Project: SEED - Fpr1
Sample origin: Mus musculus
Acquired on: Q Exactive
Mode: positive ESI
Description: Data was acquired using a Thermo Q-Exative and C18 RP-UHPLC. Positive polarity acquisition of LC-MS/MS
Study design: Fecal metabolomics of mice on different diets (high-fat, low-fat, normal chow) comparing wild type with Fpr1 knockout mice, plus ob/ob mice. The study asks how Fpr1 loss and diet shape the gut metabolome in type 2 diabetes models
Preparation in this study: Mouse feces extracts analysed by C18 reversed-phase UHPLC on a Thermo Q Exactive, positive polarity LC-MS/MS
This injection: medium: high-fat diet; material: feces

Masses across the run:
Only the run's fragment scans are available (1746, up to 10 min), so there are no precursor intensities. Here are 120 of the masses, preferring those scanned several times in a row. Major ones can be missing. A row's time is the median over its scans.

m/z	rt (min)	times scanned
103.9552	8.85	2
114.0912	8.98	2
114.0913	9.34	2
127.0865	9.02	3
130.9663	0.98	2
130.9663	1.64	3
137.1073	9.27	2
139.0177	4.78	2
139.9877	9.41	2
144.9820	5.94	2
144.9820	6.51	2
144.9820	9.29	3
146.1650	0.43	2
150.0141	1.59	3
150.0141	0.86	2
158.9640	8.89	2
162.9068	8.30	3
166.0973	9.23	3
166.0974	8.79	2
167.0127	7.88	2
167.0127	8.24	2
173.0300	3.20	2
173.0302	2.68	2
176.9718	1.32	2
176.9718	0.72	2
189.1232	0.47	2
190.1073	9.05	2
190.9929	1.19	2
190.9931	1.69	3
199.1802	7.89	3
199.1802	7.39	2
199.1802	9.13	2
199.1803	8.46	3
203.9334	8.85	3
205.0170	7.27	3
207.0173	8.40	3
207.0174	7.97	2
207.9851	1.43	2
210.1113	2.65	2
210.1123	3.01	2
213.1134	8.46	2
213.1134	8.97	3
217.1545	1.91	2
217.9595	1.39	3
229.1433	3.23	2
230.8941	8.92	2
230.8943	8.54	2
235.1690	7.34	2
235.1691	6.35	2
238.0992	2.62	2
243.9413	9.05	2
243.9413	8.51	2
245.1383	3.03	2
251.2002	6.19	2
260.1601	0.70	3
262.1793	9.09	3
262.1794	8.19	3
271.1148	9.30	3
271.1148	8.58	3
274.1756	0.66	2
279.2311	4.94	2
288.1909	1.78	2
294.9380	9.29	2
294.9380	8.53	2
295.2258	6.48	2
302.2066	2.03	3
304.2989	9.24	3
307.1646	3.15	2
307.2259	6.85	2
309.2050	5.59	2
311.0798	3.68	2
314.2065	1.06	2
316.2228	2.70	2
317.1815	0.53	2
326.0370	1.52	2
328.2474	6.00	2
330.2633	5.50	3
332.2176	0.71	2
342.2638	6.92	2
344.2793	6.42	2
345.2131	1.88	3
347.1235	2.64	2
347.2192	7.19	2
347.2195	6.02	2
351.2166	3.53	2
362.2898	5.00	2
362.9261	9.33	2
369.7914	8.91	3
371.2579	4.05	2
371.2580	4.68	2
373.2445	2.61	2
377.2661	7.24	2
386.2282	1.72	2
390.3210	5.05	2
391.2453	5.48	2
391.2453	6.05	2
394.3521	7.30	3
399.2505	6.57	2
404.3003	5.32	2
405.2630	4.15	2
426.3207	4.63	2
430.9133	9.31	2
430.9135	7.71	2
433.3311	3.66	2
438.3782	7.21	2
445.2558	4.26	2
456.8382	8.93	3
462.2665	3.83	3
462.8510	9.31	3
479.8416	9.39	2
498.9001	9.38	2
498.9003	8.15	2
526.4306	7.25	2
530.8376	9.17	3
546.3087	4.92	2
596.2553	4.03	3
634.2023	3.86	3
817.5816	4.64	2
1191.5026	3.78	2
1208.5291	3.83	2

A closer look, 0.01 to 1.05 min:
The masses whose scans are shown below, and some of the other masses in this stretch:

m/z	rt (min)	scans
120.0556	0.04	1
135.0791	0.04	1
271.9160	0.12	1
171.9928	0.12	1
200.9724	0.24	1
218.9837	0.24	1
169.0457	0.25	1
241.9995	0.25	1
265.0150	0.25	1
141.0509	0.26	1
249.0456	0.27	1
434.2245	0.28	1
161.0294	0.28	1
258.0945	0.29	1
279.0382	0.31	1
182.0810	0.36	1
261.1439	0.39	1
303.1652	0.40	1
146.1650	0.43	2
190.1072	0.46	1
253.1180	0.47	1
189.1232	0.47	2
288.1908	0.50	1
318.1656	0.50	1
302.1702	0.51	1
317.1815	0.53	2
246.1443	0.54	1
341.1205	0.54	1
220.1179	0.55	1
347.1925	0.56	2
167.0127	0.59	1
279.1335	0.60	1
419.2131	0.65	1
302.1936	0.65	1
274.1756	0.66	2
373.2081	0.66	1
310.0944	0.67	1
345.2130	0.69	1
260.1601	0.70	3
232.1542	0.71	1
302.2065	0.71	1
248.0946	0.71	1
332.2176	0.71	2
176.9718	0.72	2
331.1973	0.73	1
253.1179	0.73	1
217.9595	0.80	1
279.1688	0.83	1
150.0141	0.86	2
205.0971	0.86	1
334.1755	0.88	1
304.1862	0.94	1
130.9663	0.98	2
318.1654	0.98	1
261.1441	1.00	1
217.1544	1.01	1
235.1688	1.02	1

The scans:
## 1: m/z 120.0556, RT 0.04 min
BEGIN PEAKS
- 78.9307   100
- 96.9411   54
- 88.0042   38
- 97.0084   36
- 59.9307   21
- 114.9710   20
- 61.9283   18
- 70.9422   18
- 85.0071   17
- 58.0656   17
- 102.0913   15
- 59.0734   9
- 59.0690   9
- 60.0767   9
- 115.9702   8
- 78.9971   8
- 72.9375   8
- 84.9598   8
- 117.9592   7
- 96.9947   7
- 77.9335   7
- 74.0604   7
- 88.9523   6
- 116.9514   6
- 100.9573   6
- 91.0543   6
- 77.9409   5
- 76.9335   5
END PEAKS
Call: Composition C6H6N3+; not identified further. This scan alone may not settle the call.

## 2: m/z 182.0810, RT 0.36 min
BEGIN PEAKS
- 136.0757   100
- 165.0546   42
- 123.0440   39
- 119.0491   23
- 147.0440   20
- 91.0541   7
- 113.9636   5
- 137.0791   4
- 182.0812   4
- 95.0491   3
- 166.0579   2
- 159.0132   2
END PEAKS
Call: Level 2: Tyrosine | C9H11NO3 | [M+H]+ | NC(Cc1ccc(O)cc1)C(=O)O. (Organic acids and derivatives > Carboxylic acids and derivatives).
Fragment ions: 182.0812 = C9H12NO3+ (precursor) | 165.0546 = C9H9O3+ loss of NH3 | 147.0440 = C9H7O2+ loss of H2O + NH3 | 136.0757 = C8H10NO+ loss of CH2O2 | 123.0440 = C7H7O2+ loss of C2H5NO | 119.0491 = C8H7O+ loss of CH5NO2 | 95.0491 = C6H7O+ loss of C3H5NO2 | 91.0541 = C7H7+ loss of C2H5NO3

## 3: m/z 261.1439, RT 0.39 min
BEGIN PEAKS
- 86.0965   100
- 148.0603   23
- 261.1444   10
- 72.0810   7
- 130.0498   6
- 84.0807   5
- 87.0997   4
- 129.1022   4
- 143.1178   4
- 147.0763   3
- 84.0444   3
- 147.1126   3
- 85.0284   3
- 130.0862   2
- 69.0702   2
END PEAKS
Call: C11H20N2O5, seen as [M+H]+. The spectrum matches Leu-Glu, O=C(NC(CCC(=O)O)C(=O)O)C(N)CC(C)C (MSI level 2). A positional isomer or stereoisomer could give the same spectrum.
Fragment ions: 261.1444 = C11H21N2O5+ (precursor) | 148.0603 = C5H10NO4+ loss of C6H11NO | 147.1126 = C6H15N2O2+ loss of C5H6O3 | 147.0763 = C5H11N2O3+ loss of C6H10O2 | 143.1178 = C7H15N2O+ loss of C4H6O4 | 130.0862 = C6H12NO2+ loss of C5H9NO3 | 130.0498 = C5H8NO3+ loss of C6H13NO2 | 129.1022 = C6H13N2O+ loss of C5H8O4 | 86.0965 = C5H12N+ loss of C6H9NO5 | 85.0284 = C4H5O2+ loss of C7H16N2O3 | 84.0807 = C5H10N+ loss of C6H11NO5 | 84.0444 = C4H6NO+ loss of C7H15NO4 | 72.0810 = C4H10N+ loss of C7H11NO5 | 69.0702 = C5H9+ loss of C6H12N2O5

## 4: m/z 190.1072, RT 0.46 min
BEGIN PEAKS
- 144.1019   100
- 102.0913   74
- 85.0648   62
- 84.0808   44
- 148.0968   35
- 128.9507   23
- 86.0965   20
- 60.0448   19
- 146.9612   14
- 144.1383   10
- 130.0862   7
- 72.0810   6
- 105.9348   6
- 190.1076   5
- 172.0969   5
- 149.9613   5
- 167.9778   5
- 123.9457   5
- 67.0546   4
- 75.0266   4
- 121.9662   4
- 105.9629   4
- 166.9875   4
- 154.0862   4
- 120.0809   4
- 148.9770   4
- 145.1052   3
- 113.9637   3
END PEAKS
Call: Composition C8H16NO4+; not identified further. Estimated probability 1.00. Class: Carboxylic acids and derivatives.
Fragment ions: 190.1076 = C8H16NO4+ (precursor) | 172.0969 = C8H14NO3+ loss of H2O | 148.0968 = C6H14NO3+ loss of C2H2O | 144.1019 = C7H14NO2+ loss of CH2O2 | 130.0862 = C6H12NO2+ loss of C2H4O2 | 102.0913 = C5H12NO+ loss of C3H4O3 | 86.0965 = C5H12N+ loss of C3H4O4 | 85.0648 = C5H9O+ loss of C3H7NO3 | 84.0808 = C5H10N+ loss of C3H6O4 | 72.0810 = C4H10N+ loss of C4H6O4 | 67.0546 = C5H7+ loss of C3H9NO4 | 60.0448 = C2H6NO+ loss of C6H10O3

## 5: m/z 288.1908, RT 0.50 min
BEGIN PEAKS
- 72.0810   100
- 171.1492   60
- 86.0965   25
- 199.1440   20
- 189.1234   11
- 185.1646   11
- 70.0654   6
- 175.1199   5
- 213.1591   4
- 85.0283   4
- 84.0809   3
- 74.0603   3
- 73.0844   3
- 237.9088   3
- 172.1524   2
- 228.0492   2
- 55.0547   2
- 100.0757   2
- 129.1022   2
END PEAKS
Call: Ion C13H26N3O4+, likely [M+H]+ of C13H25N3O4; structure open. Estimated probability 0.99.
Fragment ions: 199.1440 = C10H19N2O2+ loss of C3H7NO2 | 189.1234 = C8H17N2O3+ loss of C5H9NO | 185.1646 = C10H21N2O+ loss of C3H5NO3 | 171.1492 = C9H19N2O+ loss of C4H7NO3 | 86.0965 = C5H12N+ | 72.0810 = C4H10N+ | 70.0654 = C4H8N+
Ranked candidates for C13H25N3O4 [M+H]+: Val-Val-Ala, CC(NC(=O)C(NC(=O)C(N)C(C)C)C(C)C)C(=O)O 27% | Val-Ala-Val, CC(NC(=O)C(N)C(C)C)C(=O)NC(C(=O)O)C(C)C 7% | something else 66%

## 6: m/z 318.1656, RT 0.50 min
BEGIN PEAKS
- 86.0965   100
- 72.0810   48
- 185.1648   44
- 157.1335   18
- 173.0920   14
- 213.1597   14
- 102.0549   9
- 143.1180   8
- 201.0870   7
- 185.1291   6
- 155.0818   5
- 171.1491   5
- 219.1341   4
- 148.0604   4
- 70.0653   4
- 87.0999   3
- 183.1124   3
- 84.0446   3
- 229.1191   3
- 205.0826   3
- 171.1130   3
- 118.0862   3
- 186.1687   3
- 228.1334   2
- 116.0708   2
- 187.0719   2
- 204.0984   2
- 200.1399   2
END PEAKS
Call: Ion C13H24N3O6+, likely [M+H]+ of C13H23N3O6; structure open. Estimated probability 0.97. Class: Polypeptides.
Fragment ions: 219.1341 = C9H19N2O4+ loss of C4H5NO2 | 213.1597 = C11H21N2O2+ loss of C2H3NO4 | 201.0870 = C8H13N2O4+ loss of C5H11NO2 | 185.1648 = C10H21N2O+ loss of C3H3NO5 | 185.1291 = C9H17N2O2+ loss of C4H7NO4 | 173.0920 = C7H13N2O3+ loss of C6H11NO3 | 171.1491 = C9H19N2O+ loss of C4H5NO5 | 157.1335 = C8H17N2O+ loss of C5H7NO5 | 155.0818 = C7H11N2O2+ loss of C6H13NO4 | 148.0604 = C5H10NO4+ loss of C8H14N2O2 | 143.1180 = C7H15N2O+ loss of C6H9NO5 | 102.0549 = C4H8NO2+ | 86.0965 = C5H12N+ | 72.0810 = C4H10N+

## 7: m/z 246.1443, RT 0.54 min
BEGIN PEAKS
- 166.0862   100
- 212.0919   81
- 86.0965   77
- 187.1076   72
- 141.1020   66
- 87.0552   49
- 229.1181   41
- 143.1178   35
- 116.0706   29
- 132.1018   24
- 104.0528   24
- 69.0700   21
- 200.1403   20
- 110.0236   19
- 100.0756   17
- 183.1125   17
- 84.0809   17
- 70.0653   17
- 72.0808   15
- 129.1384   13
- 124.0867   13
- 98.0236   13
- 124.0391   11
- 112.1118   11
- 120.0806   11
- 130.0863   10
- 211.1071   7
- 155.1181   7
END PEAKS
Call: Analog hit: aspartylleucine | CC(C)CC(NC(=O)C(N)CC(=O)O)C(=O)O | [M+H]+ | delta -0.9840 | +HN -O. (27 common, 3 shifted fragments) So [M+H]+ of C10H19N3O4. The scaffold is a hypothesis.
Fragment ions: 229.1181 = C10H17N2O4+ loss of NH3 | 211.1071 = C10H15N2O3+ loss of H2O + NH3 | 187.1076 = C8H15N2O3+ loss of C2H5NO | 183.1125 = C9H15N2O2+ loss of CH5NO2 | 166.0862 = C9H12NO2+ | 155.1181 = C8H15N2O+ loss of C2H5NO3 | 143.1178 = C7H15N2O+ loss of C3H5NO3 | 141.1020 = C7H13N2O+ loss of C3H7NO3 | 132.1018 = C6H14NO2+ loss of C4H6N2O2 | 124.0391 = C6H6NO2+ | 120.0806 = C8H10N+ | 116.0706 = C5H10NO2+ loss of C5H10N2O2 | 110.0236 = C5H4NO2+ | 98.0236 = C4H4NO2+ loss of C6H16N2O2 | 87.0552 = C3H7N2O+ loss of C7H13NO3 | 86.0965 = C5H12N+ loss of C5H8N2O4 | 84.0809 = C5H10N+ loss of C5H10N2O4 | 72.0808 = C4H10N+ loss of C6H10N2O4 | 70.0653 = C4H8N+ loss of C6H12N2O4 | 69.0700 = C5H9+ loss of C5H11N3O4

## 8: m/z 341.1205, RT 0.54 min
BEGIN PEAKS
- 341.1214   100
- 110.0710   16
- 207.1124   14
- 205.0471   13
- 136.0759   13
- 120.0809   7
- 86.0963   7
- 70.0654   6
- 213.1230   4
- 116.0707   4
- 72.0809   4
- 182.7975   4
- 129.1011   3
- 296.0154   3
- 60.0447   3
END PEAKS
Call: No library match. Tentative formulas, best first: C12H17N6O6+, score 0.33. Low-mass fragments fit 136.0759 C8H10NO+, 120.0809 C8H10N+, 116.0707 C5H10NO2+, 110.0710 C5H8N3+, 86.0963 C5H12N+, 72.0809 C4H10N+, 70.0654 C4H8N+, 60.0447 C2H6NO+. Often a marker: 136.0759 (tyrosine immonium), 120.0809 (phenylalanine immonium), 110.0710 (histidine immonium); isomers are possible.

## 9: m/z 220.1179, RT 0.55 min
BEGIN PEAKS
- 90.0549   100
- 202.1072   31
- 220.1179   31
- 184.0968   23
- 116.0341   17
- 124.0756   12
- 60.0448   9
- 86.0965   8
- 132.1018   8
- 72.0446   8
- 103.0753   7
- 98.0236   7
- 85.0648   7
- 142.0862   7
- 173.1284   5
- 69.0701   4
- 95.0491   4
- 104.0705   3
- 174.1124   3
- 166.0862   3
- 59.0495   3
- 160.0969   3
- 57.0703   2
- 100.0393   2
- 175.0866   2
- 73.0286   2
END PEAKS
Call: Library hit: pantothenic acid; C9H17NO5; [M+H]+; CC(C)(CO)C(O)C(=O)NCCC(=O)O.
Fragment ions: 220.1179 = C9H18NO5+ (precursor) | 202.1072 = C9H16NO4+ loss of H2O | 184.0968 = C9H14NO3+ loss of 2 H2O | 174.1124 = C8H16NO3+ loss of CH2O2 | 166.0862 = C9H12NO2+ loss of 3 H2O | 160.0969 = C7H14NO3+ (*CNC(=O)C(O)C(C)(C)CO) | 142.0862 = C7H12NO2+ loss of C2H6O3 | 124.0756 = C7H10NO+ | 116.0341 = C4H6NO3+ (*C(=O)NCCC(=O)O) | 103.0753 = C5H11O2+ (*C(O)C(C)(C)CO) | 100.0393 = C4H6NO2+ loss of C5H12O3 | 98.0236 = C4H4NO2+ | 95.0491 = C6H7O+ | 90.0549 = C3H8NO2+ loss of C6H10O3 | 86.0965 = C5H12N+ loss of C4H6O5 | 85.0648 = C5H9O+ loss of C4H9NO4 | 73.0286 = C3H5O2+ loss of C6H13NO3 | 72.0446 = C3H6NO+ loss of C6H12O4 | 69.0701 = C5H9+ loss of C4H9NO5 | 59.0495 = C3H7O+ loss of C6H11NO4 | 57.0703 = C4H9+ loss of C5H9NO5

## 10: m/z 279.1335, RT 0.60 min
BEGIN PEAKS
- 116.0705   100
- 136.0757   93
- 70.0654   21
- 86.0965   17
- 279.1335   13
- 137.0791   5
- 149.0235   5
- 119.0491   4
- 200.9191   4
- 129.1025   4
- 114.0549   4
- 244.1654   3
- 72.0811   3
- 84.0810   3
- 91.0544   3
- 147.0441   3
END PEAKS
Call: tyrosyl-proline, C14H18N2O4, [M+H]+, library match (level 2). SMILES NC(Cc1ccc(O)cc1)C(=O)N1CCCC1C(=O)O.
Fragment ions: 279.1335 = C14H19N2O4+ (precursor) | 149.0235 = C8H5O3+ loss of C6H14N2O | 147.0441 = C9H7O2+ loss of C5H12N2O2 | 136.0757 = C8H10NO+ tyrosine immonium | 119.0491 = C8H7O+ loss of C6H12N2O3 | 116.0705 = C5H10NO2+ (*N1CCCC1C(=O)O) | 114.0549 = C5H8NO2+ (*N1CCCC1C(=O)O) | 91.0544 = C7H7+ benzyl/tropylium | 86.0965 = C5H12N+ loss of C9H7NO4 | 70.0654 = C4H8N+ pyrrolinium (proline/pyrrolidine immonium)

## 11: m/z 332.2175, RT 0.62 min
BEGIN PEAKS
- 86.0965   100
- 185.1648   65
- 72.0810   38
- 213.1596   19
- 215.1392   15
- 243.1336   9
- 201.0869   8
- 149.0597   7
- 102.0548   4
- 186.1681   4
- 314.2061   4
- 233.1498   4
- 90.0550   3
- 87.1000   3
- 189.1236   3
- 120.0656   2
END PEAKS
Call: Ion C15H30N3O5+, likely [M+H]+ of C15H29N3O5; structure open. Estimated probability 0.97.
Fragment ions: 243.1336 = C11H19N2O4+ loss of C4H11NO | 215.1392 = C10H19N2O3+ loss of C5H11NO2 | 213.1596 = C11H21N2O2+ loss of C4H9NO3 | 201.0869 = C8H13N2O4+ loss of C7H17NO | 185.1648 = C10H21N2O+ loss of C5H9NO4 | 149.0597 = C9H9O2+ | 86.0965 = C5H12N+ | 72.0810 = C4H10N+
Ranked candidates for C15H29N3O5 [M+H]+: Leu-Val-Thr, CC(C)CC(N)C(=O)NC(C(=O)NC(C(=O)O)C(C)O)C(C)C 9% | Val-Leu-Thr, CC(C)CC(NC(=O)C(N)C(C)C)C(=O)NC(C(=O)O)C(C)O 5% | Ile-Val-Thr, CCC(C)C(N)C(=O)NC(C(=O)NC(C(=O)O)C(C)O)C(C)C 4% | something else 82%

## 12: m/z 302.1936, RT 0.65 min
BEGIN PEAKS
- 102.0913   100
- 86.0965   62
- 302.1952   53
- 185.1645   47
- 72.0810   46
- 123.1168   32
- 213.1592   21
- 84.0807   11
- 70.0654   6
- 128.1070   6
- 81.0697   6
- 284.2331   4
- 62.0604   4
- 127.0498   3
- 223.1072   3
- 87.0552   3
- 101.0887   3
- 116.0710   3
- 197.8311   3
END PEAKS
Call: Tentative composition C15H28NO5+. Estimated probability 0.74.
Fragment ions: 302.1952 = C15H28NO5+ (precursor) | 128.1070 = C7H14NO+ loss of C8H14O4 | 123.1168 = C9H15+ loss of C6H13NO5 | 102.0913 = C5H12NO+ | 86.0965 = C5H12N+ | 84.0807 = C5H10N+ | 81.0697 = C6H9+ | 72.0810 = C4H10N+ | 70.0654 = C4H8N+
Ranked candidates for C15H27NO5 [M+H]+: CC1(C)CC(OC(=O)CCC(=O)O)CC(C)(C)N1CCO 18% | CCON1C(C)(C)CC(OC(=O)CCC(=O)O)CC1(C)C 5% | something else 77%

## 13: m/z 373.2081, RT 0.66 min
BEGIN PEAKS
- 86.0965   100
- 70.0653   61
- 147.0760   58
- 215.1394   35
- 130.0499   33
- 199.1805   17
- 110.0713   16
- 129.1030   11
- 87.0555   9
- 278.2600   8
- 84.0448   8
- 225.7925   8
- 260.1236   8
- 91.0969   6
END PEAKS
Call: Ion C16H29N4O6+, likely [M+H]+ of C16H28N4O6; structure open. Estimated probability 0.84. Class: Polypeptides. This scan alone may not settle the call.
Fragment ions: 260.1236 = C10H18N3O5+ loss of C6H11NO | 215.1394 = C10H19N2O3+ loss of C6H10N2O3 | 199.1805 = C11H23N2O+ loss of C5H6N2O5 | 147.0760 = C5H11N2O3+ | 130.0499 = C5H8NO3+ | 129.1030 = C6H13N2O+ | 110.0713 = C5H8N3+ | 87.0555 = C3H7N2O+ | 86.0965 = C5H12N+ | 84.0448 = C4H6NO+ | 70.0653 = C4H8N+

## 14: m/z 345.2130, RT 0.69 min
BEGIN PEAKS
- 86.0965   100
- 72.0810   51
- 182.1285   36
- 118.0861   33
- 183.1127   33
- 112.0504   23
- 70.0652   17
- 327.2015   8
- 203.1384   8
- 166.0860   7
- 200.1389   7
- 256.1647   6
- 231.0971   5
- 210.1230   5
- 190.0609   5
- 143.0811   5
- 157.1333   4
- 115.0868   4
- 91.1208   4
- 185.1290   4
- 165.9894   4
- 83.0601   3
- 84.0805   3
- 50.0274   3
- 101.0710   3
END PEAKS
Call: Ion C15H29N4O5+, likely [M+H]+ of C15H28N4O5; structure open. Estimated probability 0.92.
Fragment ions: 327.2015 = C15H27N4O4+ loss of H2O | 256.1647 = C12H22N3O3+ loss of C3H7NO2 | 231.0971 = C9H15N2O5+ loss of C6H14N2 | 210.1230 = C10H16N3O2+ loss of C5H13NO3 | 203.1384 = C9H19N2O3+ loss of C6H10N2O2 | 200.1389 = C9H18N3O2+ loss of C6H11NO3 | 185.1290 = C9H17N2O2+ loss of C6H12N2O3 | 183.1127 = C9H15N2O2+ loss of C6H14N2O3 | 182.1285 = C9H16N3O+ loss of C6H13NO4 | 166.0860 = C9H12NO2+ loss of C6H17N3O3 | 157.1333 = C8H17N2O+ loss of C7H12N2O4 | 143.0811 = C6H11N2O2+ | 118.0861 = C5H12NO2+ | 115.0868 = C5H11N2O+ | 112.0504 = C4H6N3O+ | 86.0965 = C5H12N+ | 72.0810 = C4H10N+ | 70.0652 = C4H8N+
Ranked candidates for C15H28N4O5 [M+H]+: Gln-Val-Val, CC(C)C(NC(=O)C(NC(=O)C(N)CCC(N)=O)C(C)C)C(=O)O 39% | something else 61%

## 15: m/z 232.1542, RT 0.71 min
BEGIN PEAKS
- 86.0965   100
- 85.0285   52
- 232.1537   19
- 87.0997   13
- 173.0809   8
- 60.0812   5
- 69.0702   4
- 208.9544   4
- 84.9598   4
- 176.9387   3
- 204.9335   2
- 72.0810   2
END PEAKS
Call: Level 3: CAR 4:0 | C11H21NO4 | [M+H]+.
Fragment ions: 232.1537 = C11H22NO4+ (precursor) | 173.0809 = C8H13O4+ loss of C3H9N | 86.0965 = C5H12N+ loss of C6H10O4 | 85.0285 = C4H5O2+ loss of C7H17NO2 | 69.0702 = C5H9+ loss of C6H13NO4 | 60.0812 = C3H10N+ loss of C8H12O4

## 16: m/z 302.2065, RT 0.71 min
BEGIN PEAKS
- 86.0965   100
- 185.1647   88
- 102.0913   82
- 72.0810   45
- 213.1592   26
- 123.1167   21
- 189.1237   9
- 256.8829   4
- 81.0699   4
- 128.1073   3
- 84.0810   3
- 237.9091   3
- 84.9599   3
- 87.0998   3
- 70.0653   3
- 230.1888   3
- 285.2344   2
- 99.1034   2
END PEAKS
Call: Ion C14H28N3O4+, likely [M+H]+ of C14H27N3O4; structure open. Estimated probability 0.99. Class: Polypeptides.
Fragment ions: 213.1592 = C11H21N2O2+ loss of C3H7NO2 | 189.1237 = C8H17N2O3+ loss of C6H11NO | 185.1647 = C10H21N2O+ loss of C4H7NO3 | 123.1167 = C9H15+ loss of C5H13N3O4 | 102.0913 = C5H12NO+ | 86.0965 = C5H12N+ | 72.0810 = C4H10N+

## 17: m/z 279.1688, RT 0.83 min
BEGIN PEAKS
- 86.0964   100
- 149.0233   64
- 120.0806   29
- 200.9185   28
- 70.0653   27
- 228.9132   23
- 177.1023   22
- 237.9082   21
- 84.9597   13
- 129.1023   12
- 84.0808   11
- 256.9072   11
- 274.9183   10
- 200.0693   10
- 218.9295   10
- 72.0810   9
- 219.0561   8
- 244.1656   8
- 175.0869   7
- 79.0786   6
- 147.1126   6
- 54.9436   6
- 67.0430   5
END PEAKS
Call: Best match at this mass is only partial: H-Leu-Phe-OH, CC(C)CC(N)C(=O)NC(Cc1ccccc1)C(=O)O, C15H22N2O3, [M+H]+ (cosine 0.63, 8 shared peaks). No formula scored well. Low-mass fragments fit 147.1126 C6H15N2O2+, 129.1023 C6H13N2O+, 120.0806 C8H10N+, 86.0964 C5H12N+, 84.0808 C5H10N+, 72.0810 C4H10N+, 70.0653 C4H8N+. Often a marker: 120.0806 (phenylalanine immonium), 86.0964 (leucine or isoleucine immonium), 70.0653 (proline immonium); isomers are possible.

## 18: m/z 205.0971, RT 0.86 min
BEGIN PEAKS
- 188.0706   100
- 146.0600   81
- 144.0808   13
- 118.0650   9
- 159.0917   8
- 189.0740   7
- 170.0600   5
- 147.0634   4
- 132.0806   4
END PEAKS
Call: C11H12N2O2, seen as [M+H]+. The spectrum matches Tryptophan, C(c1c[nH]c2ccccc12)C(N)C(=O)O (MSI level 2). The isomer O=C(O)CNCc1c[nH]c2ccccc12 fits about as well. Compound class: Organoheterocyclic compounds > Indoles and derivatives.
Fragment ions: 188.0706 = C11H10NO2+ loss of NH3 | 170.0600 = C11H8NO+ loss of H2O + NH3 | 159.0917 = C10H11N2+ loss of CH2O2 | 146.0600 = C9H8NO+ loss of C2H5NO | 144.0808 = C10H10N+ loss of CH3NO2 | 132.0806 = C9H10N+ loss of C2H3NO2 | 118.0650 = C8H8N+ loss of C3H5NO2

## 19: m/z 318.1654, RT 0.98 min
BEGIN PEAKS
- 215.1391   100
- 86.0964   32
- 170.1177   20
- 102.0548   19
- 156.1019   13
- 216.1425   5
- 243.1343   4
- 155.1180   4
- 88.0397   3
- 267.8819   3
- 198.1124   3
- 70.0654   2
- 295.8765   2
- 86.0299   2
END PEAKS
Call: Ion C13H24N3O6+, likely [M+H]+ of C13H23N3O6; structure open. Estimated probability 0.99.
Fragment ions: 215.1391 = C10H19N2O3+ loss of C3H5NO3 | 170.1177 = C9H16NO2+ loss of C4H8N2O4 | 156.1019 = C8H14NO2+ loss of C5H10N2O4 | 102.0548 = C4H8NO2+ | 86.0964 = C5H12N+

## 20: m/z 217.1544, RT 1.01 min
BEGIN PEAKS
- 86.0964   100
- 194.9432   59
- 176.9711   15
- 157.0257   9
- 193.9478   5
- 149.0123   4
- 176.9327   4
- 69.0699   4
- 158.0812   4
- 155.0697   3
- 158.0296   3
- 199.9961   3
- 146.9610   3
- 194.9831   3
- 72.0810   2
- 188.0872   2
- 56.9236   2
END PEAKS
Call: Ion C10H21N2O3+, likely [M+H]+ of C10H20N2O3; structure open. Estimated probability 0.91. Class: Carboxylic acids and derivatives. This scan alone may not settle the call.
Fragment ions: 86.0964 = C5H12N+ loss of C5H9NO3

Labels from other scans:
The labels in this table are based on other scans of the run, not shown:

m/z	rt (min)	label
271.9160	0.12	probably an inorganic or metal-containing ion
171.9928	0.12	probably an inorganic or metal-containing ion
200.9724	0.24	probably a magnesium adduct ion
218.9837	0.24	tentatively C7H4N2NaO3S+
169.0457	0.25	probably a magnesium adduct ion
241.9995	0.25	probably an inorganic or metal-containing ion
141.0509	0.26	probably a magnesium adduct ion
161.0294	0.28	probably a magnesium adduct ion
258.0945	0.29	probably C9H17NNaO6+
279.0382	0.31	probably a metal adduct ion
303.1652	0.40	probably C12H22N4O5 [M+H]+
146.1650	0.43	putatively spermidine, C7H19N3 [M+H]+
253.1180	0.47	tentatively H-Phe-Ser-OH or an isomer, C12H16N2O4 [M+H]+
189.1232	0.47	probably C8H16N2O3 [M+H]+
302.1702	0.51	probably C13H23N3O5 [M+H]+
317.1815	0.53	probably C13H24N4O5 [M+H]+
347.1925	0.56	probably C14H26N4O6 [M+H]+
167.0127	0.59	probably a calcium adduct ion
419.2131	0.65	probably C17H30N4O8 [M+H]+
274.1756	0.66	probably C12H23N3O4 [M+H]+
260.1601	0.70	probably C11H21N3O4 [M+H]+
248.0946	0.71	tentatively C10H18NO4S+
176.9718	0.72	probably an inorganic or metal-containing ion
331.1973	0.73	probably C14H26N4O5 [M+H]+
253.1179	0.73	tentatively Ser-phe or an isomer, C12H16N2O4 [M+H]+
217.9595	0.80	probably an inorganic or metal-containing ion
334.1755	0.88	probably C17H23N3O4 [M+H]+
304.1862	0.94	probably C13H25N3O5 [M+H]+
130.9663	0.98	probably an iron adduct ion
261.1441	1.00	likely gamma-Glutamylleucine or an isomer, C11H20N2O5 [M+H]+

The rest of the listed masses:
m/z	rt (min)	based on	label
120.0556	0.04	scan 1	probably C6H6N3+
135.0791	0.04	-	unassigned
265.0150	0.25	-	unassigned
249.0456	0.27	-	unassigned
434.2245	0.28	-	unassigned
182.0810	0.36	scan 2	putatively Tyrosine, C9H11NO3 [M+H]+
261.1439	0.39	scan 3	putatively Leu-Glu or an isomer, C11H20N2O5 [M+H]+
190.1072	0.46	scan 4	C8H16NO4+
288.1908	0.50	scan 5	probably C13H25N3O4 [M+H]+
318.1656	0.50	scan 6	probably C13H23N3O6 [M+H]+
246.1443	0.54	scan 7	probably C10H19N3O4 [M+H]+
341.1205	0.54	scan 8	unassigned
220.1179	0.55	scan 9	putatively pantothenic acid, C9H17NO5 [M+H]+
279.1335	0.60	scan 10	putatively tyrosyl-proline, C14H18N2O4 [M+H]+
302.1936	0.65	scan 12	tentatively C15H28NO5+
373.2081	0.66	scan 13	probably C16H28N4O6 [M+H]+
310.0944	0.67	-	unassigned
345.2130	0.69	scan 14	probably C15H28N4O5 [M+H]+
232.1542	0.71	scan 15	CAR 4:0, C11H21NO4 [M+H]+
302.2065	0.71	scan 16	probably C14H27N3O4 [M+H]+
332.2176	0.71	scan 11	probably C15H29N3O5 [M+H]+
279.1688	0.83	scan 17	unassigned
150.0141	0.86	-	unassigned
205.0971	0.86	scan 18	putatively Tryptophan or an isomer, C11H12N2O2 [M+H]+
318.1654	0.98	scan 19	probably C13H23N3O6 [M+H]+
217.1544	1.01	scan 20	probably C10H20N2O3 [M+H]+
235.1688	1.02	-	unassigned